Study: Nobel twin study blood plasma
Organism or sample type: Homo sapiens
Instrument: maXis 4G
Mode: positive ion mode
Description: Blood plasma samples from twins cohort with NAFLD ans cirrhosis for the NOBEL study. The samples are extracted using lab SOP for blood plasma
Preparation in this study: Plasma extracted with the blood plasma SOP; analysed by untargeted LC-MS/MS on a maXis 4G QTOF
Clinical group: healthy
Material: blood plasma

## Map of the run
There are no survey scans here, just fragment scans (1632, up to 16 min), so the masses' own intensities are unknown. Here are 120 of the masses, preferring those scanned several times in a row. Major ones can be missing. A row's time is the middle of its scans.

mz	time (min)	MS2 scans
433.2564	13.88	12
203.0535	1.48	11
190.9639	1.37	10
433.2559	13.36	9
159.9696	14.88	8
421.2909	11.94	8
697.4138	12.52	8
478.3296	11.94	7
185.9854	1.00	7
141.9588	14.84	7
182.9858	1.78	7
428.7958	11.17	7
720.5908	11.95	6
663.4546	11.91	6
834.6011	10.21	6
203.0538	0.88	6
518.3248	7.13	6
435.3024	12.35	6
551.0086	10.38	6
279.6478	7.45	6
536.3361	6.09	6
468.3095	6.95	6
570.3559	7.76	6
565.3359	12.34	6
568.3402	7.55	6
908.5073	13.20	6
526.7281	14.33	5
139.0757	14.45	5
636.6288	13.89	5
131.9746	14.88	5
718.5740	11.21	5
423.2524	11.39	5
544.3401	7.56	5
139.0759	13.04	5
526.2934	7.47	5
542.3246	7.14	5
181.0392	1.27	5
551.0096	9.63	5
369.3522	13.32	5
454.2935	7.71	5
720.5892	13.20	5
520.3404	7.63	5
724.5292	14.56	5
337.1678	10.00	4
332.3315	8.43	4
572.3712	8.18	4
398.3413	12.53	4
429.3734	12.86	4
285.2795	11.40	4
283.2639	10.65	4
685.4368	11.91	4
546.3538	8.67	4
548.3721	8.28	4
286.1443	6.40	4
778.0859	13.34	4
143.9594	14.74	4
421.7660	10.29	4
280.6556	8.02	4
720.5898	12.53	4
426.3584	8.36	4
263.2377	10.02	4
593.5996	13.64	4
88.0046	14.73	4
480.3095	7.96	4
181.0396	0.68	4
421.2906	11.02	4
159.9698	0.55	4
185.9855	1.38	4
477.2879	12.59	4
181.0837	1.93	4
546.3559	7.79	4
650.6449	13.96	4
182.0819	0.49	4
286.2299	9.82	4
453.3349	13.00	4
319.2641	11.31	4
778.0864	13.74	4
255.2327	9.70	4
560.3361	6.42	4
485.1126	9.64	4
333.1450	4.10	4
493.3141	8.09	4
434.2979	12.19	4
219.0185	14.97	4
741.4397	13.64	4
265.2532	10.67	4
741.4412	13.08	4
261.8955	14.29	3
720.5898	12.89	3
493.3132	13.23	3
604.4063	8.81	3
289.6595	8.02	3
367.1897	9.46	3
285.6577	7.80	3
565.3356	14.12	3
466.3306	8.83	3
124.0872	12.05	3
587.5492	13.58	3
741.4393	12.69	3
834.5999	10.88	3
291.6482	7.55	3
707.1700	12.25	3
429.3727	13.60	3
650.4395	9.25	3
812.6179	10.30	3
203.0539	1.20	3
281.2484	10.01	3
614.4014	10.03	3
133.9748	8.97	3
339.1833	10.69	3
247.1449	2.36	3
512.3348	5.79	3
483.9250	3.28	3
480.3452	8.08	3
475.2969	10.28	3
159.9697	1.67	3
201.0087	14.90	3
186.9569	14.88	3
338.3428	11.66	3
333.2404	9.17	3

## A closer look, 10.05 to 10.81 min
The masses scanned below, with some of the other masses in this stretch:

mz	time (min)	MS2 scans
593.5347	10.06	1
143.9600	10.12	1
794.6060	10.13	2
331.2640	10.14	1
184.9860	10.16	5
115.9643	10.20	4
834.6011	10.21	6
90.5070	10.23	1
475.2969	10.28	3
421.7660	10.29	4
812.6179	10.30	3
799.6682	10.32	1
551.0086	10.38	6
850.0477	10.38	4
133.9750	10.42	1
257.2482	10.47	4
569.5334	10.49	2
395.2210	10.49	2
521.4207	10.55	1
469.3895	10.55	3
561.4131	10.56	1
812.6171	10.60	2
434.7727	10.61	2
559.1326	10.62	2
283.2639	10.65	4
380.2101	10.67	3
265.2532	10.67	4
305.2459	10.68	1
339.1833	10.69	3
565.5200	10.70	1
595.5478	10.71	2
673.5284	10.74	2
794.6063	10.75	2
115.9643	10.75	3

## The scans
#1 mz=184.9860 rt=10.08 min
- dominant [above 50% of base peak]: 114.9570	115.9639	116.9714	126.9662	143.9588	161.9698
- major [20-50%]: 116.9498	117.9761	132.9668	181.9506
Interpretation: Reads as inorganic or metal-containing ion.

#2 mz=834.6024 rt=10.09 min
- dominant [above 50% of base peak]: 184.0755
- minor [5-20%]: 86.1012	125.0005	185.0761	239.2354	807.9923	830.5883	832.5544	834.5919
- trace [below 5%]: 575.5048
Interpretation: Probably PC 40:6, C48H84NO8P, as [M+H]+.
Annotated peaks: m/z 125.0005 C2H6O4P+; m/z 184.0755 C12H10NO+; m/z 575.5048 C37H67O4+; m/z 834.5919 C48H85NO8P+ precursor

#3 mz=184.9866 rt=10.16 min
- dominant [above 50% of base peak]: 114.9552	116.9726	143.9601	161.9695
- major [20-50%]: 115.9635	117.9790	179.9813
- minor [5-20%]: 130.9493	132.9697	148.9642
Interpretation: Reads as inorganic or metal-containing ion.

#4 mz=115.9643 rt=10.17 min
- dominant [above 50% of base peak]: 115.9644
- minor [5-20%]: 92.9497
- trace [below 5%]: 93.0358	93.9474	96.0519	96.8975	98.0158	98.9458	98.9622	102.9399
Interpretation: Reads as inorganic or metal-containing ion. A better scan would help confirm this.

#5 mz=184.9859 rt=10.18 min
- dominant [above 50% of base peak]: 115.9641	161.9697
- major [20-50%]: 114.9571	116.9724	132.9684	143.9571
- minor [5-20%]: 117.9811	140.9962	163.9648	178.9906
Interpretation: Reads as inorganic or metal-containing ion.

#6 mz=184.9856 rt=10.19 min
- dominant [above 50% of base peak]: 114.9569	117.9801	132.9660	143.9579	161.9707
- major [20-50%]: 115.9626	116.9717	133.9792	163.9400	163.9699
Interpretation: Reads as inorganic or metal-containing ion.

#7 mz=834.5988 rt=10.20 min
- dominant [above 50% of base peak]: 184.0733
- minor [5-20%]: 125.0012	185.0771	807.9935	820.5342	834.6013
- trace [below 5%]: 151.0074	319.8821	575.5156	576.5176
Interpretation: C48H85NO8P+; most likely C48H84NO8P as [M+H]+. No structure assigned. Likely class: Glycerophospholipids.
Annotated peaks: m/z 184.0733 C5H15NO4P+; m/z 834.6013 C48H85NO8P+ precursor

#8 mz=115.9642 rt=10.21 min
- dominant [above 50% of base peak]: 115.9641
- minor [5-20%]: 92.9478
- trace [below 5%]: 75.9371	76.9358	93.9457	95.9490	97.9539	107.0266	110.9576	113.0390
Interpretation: Reads as inorganic or metal-containing ion.

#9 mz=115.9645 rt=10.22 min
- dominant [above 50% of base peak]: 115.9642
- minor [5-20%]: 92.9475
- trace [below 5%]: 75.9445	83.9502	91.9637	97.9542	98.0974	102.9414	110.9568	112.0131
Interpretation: Reads as inorganic or metal-containing ion.

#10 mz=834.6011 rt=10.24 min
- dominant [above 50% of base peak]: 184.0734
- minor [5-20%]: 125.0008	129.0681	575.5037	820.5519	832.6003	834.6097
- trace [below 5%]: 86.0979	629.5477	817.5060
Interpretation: C48H85NO8P+; most likely C48H84NO8P as [M+H]+. No structure assigned. Likely class: Glycerophospholipids.
Annotated peaks: m/z 184.0734 C5H15NO4P+; m/z 575.5037 C37H67O4+; m/z 629.5477 C41H73O4+; m/z 834.6097 C48H85NO8P+ precursor

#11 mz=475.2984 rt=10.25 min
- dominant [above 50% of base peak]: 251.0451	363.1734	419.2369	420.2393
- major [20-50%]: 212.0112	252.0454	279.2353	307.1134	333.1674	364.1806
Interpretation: Ion formula probably C28H44O4P+. Some main peaks are unassigned, so the spectrum may be mixed.

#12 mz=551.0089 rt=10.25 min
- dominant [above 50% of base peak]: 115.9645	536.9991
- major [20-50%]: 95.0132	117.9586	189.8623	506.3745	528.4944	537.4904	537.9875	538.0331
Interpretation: No annotation.

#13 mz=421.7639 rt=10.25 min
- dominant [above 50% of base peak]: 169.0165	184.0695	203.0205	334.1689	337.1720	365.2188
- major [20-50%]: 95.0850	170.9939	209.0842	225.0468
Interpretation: Not annotated.

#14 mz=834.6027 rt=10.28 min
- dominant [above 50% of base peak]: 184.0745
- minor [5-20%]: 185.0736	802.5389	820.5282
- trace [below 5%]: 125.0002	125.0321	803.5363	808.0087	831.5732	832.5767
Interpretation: The ion is C46H86NNaO8P+. This ion alone may not settle the call.

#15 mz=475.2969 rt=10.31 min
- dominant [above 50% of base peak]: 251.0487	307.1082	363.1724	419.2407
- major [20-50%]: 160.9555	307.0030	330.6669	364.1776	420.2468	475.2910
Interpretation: Ion formula probably C28H44O4P+. Some main peaks are unassigned, so the spectrum may be mixed.

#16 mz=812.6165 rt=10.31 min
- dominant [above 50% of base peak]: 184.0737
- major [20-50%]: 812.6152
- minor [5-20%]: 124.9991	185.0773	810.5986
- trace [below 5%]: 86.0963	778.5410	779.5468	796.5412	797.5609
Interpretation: Lipid: PC 38:3 (C46H86NO8P, [M+H]+).
Annotated peaks: m/z 124.9991 C2H6O4P+; m/z 184.0737 C5H15NO4P+; m/z 812.6152 C46H87NO8P+ precursor

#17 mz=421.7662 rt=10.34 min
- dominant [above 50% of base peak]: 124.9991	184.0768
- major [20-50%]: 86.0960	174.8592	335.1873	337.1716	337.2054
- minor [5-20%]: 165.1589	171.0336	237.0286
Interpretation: Unassigned.

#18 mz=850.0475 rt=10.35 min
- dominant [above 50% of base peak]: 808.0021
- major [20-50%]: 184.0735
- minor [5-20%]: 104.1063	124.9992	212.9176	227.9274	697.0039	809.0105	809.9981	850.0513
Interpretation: Mass differences fit C3H6 to 808.0021.

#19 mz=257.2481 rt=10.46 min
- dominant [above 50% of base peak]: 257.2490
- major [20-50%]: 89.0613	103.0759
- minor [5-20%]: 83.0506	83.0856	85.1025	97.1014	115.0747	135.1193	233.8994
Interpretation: The ion is C16H33O2+.

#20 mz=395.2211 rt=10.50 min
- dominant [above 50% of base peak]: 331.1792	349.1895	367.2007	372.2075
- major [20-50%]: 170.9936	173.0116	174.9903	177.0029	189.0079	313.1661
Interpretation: Probably not a sample metabolite as such: iron adduct ion, FeC17H38N3O2Na+.

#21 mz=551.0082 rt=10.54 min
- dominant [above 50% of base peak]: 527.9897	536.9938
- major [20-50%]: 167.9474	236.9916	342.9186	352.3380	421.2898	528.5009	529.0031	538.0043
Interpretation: Not annotated.

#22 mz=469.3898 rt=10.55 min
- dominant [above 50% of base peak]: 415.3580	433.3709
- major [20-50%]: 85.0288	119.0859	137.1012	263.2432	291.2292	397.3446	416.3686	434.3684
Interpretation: Ion formula probably C28H53O5+. A better scan would help confirm this. Some main peaks are unassigned, so the spectrum may be mixed.

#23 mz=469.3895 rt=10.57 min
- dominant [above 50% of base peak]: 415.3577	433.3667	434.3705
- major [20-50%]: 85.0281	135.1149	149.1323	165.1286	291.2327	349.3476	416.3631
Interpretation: Ion formula probably C28H53O5+.
Annotated peaks: m/z 85.0281 C4H5O2+; m/z 149.1323 C11H17+; m/z 349.3476 C24H45O+; m/z 415.3577 C28H47O2+ loss of 3 H2O; m/z 416.3631 C28H48O2+•; m/z 433.3667 C28H49O3+ loss of 2 H2O

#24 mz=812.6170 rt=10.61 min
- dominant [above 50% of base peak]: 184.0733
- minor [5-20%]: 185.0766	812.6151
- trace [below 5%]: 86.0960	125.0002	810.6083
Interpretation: [M+H]+ of PC 38:3, C46H86NO8P (rule-based lipid annotation).
Annotated peaks: m/z 86.0960 C5H12N+; m/z 125.0002 C2H6O4P+; m/z 184.0733 C5H15NO4P+

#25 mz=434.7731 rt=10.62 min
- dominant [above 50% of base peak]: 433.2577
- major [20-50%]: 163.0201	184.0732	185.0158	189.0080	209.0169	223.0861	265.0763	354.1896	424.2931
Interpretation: No confident match or formula.

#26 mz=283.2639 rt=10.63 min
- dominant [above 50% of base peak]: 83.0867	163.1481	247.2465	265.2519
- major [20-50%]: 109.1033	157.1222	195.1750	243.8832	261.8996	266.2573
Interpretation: The ion is C18H35O2+. Some main peaks are unassigned, so the spectrum may be mixed.

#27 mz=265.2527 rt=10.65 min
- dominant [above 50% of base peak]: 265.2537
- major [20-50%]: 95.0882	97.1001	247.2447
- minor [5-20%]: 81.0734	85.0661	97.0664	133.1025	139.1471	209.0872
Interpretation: The ion is C18H33O+.

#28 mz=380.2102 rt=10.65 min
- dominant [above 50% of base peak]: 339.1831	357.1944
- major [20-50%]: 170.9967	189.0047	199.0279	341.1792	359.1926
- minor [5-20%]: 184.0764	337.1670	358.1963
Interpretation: Reads as metal adduct ion.

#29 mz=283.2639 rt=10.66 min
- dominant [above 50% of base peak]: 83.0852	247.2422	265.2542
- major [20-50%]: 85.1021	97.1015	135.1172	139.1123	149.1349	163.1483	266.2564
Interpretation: The ion is C18H35O2+.
Annotated peaks: m/z 83.0852 C6H11+; m/z 85.1021 C6H13+; m/z 97.1015 C7H13+; m/z 135.1172 C10H15+; m/z 139.1123 C9H15O+; m/z 247.2422 C18H31+ loss of 2 H2O

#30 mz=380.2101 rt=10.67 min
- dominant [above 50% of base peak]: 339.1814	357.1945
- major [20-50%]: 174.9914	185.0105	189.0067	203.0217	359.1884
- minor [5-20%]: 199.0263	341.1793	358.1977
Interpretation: Reads as metal adduct ion.

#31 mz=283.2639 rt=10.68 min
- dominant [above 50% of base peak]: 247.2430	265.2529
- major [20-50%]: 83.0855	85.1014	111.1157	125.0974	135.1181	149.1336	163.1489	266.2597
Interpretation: The ion is C18H35O2+.
Annotated peaks: m/z 83.0855 C6H11+; m/z 85.1014 C6H13+; m/z 247.2430 C18H31+ loss of 2 H2O; m/z 265.2529 C18H33O+ loss of H2O

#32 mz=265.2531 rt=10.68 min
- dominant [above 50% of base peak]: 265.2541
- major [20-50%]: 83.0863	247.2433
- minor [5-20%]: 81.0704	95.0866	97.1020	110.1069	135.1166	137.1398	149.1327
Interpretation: C18H33O+; most likely C18H34O2 as [M+H-H2O]+. No structure assigned.

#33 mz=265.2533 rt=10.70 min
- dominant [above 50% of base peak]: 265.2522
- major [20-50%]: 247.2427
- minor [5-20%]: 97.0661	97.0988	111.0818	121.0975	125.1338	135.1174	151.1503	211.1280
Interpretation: The ion is C18H33O+.

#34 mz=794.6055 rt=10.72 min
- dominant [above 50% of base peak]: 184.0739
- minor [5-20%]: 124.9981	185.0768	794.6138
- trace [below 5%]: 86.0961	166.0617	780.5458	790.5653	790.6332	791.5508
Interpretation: Level 3: PC O-38:5 | C46H84NO7P | [M+H]+.
Annotated peaks: m/z 86.0961 C5H12N+; m/z 184.0739 C5H15NO4P+; m/z 794.6138 C46H85NO7P+ precursor

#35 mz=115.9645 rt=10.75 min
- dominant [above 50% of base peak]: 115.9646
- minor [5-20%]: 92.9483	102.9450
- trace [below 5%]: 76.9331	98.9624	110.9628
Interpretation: Reads as inorganic or metal-containing ion.

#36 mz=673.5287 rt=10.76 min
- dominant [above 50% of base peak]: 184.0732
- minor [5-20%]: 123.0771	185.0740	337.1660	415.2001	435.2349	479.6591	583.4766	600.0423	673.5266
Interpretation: C37H74N2O6P+; most likely C37H73N2O6P as [M+H]+. No structure assigned. Likely class: Sphingolipids.
Annotated peaks: m/z 123.0771 C3H11N2O3+; m/z 184.0732 C5H15NO4P+; m/z 673.5266 C37H74N2O6P+ precursor

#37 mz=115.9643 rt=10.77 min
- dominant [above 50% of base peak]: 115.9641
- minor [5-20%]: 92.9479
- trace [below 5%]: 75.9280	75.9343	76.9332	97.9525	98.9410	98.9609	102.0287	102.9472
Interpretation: Reads as inorganic or metal-containing ion.

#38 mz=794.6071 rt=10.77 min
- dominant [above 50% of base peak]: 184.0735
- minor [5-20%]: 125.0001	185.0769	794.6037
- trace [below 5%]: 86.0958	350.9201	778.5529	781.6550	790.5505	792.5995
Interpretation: ether phosphatidylcholine; PC O-38:5; C46H84NO7P; [M+H]+.
Annotated peaks: m/z 125.0001 C2H6O4P+; m/z 184.0735 C5H15NO4P+

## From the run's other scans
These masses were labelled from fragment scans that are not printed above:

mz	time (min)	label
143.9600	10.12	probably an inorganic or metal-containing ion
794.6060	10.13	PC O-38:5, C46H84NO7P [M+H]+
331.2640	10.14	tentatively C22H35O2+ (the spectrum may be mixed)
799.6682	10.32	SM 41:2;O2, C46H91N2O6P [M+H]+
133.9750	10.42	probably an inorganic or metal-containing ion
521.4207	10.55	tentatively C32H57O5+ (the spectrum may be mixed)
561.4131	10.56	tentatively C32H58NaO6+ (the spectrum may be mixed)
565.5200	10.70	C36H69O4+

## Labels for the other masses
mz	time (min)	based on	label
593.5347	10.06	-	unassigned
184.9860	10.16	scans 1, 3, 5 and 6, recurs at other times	probably an inorganic or metal-containing ion (perhaps background, or a peak's tail)
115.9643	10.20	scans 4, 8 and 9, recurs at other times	probably an inorganic or metal-containing ion (perhaps background, or a peak's tail)
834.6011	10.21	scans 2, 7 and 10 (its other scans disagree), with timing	likely PC 40:6, C48H84NO8P [M+H]+, though it may just be [M+Na]+ of the molecule that gives 812.6179 (PC 38:3)
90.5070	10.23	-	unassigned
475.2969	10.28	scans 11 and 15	tentatively C28H44O4P+ (the spectrum may be mixed)
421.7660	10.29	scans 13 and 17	unassigned
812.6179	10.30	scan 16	PC 38:3, C46H86NO8P [M+H]+
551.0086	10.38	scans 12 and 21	unassigned
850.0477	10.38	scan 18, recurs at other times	unassigned (perhaps background, or a peak's tail)
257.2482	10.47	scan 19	probably C16H33O2+
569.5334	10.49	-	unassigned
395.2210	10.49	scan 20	probably an iron adduct ion
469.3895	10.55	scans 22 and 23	tentatively C28H53O5+ (the spectrum may be mixed)
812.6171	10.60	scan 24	PC 38:3, C46H86NO8P [M+H]+
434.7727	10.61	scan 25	unassigned
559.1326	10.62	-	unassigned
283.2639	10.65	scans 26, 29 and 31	probably C18H35O2+ (the spectrum may be mixed)
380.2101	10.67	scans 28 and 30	probably a metal adduct ion
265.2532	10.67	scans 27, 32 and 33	probably C18H34O2 [M+H-H2O]+
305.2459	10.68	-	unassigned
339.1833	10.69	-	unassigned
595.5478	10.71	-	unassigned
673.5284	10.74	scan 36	probably C37H73N2O6P [M+H]+
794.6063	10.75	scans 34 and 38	PC O-38:5, C46H84NO7P [M+H]+
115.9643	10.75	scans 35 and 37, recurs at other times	probably an inorganic or metal-containing ion (perhaps background, or a peak's tail)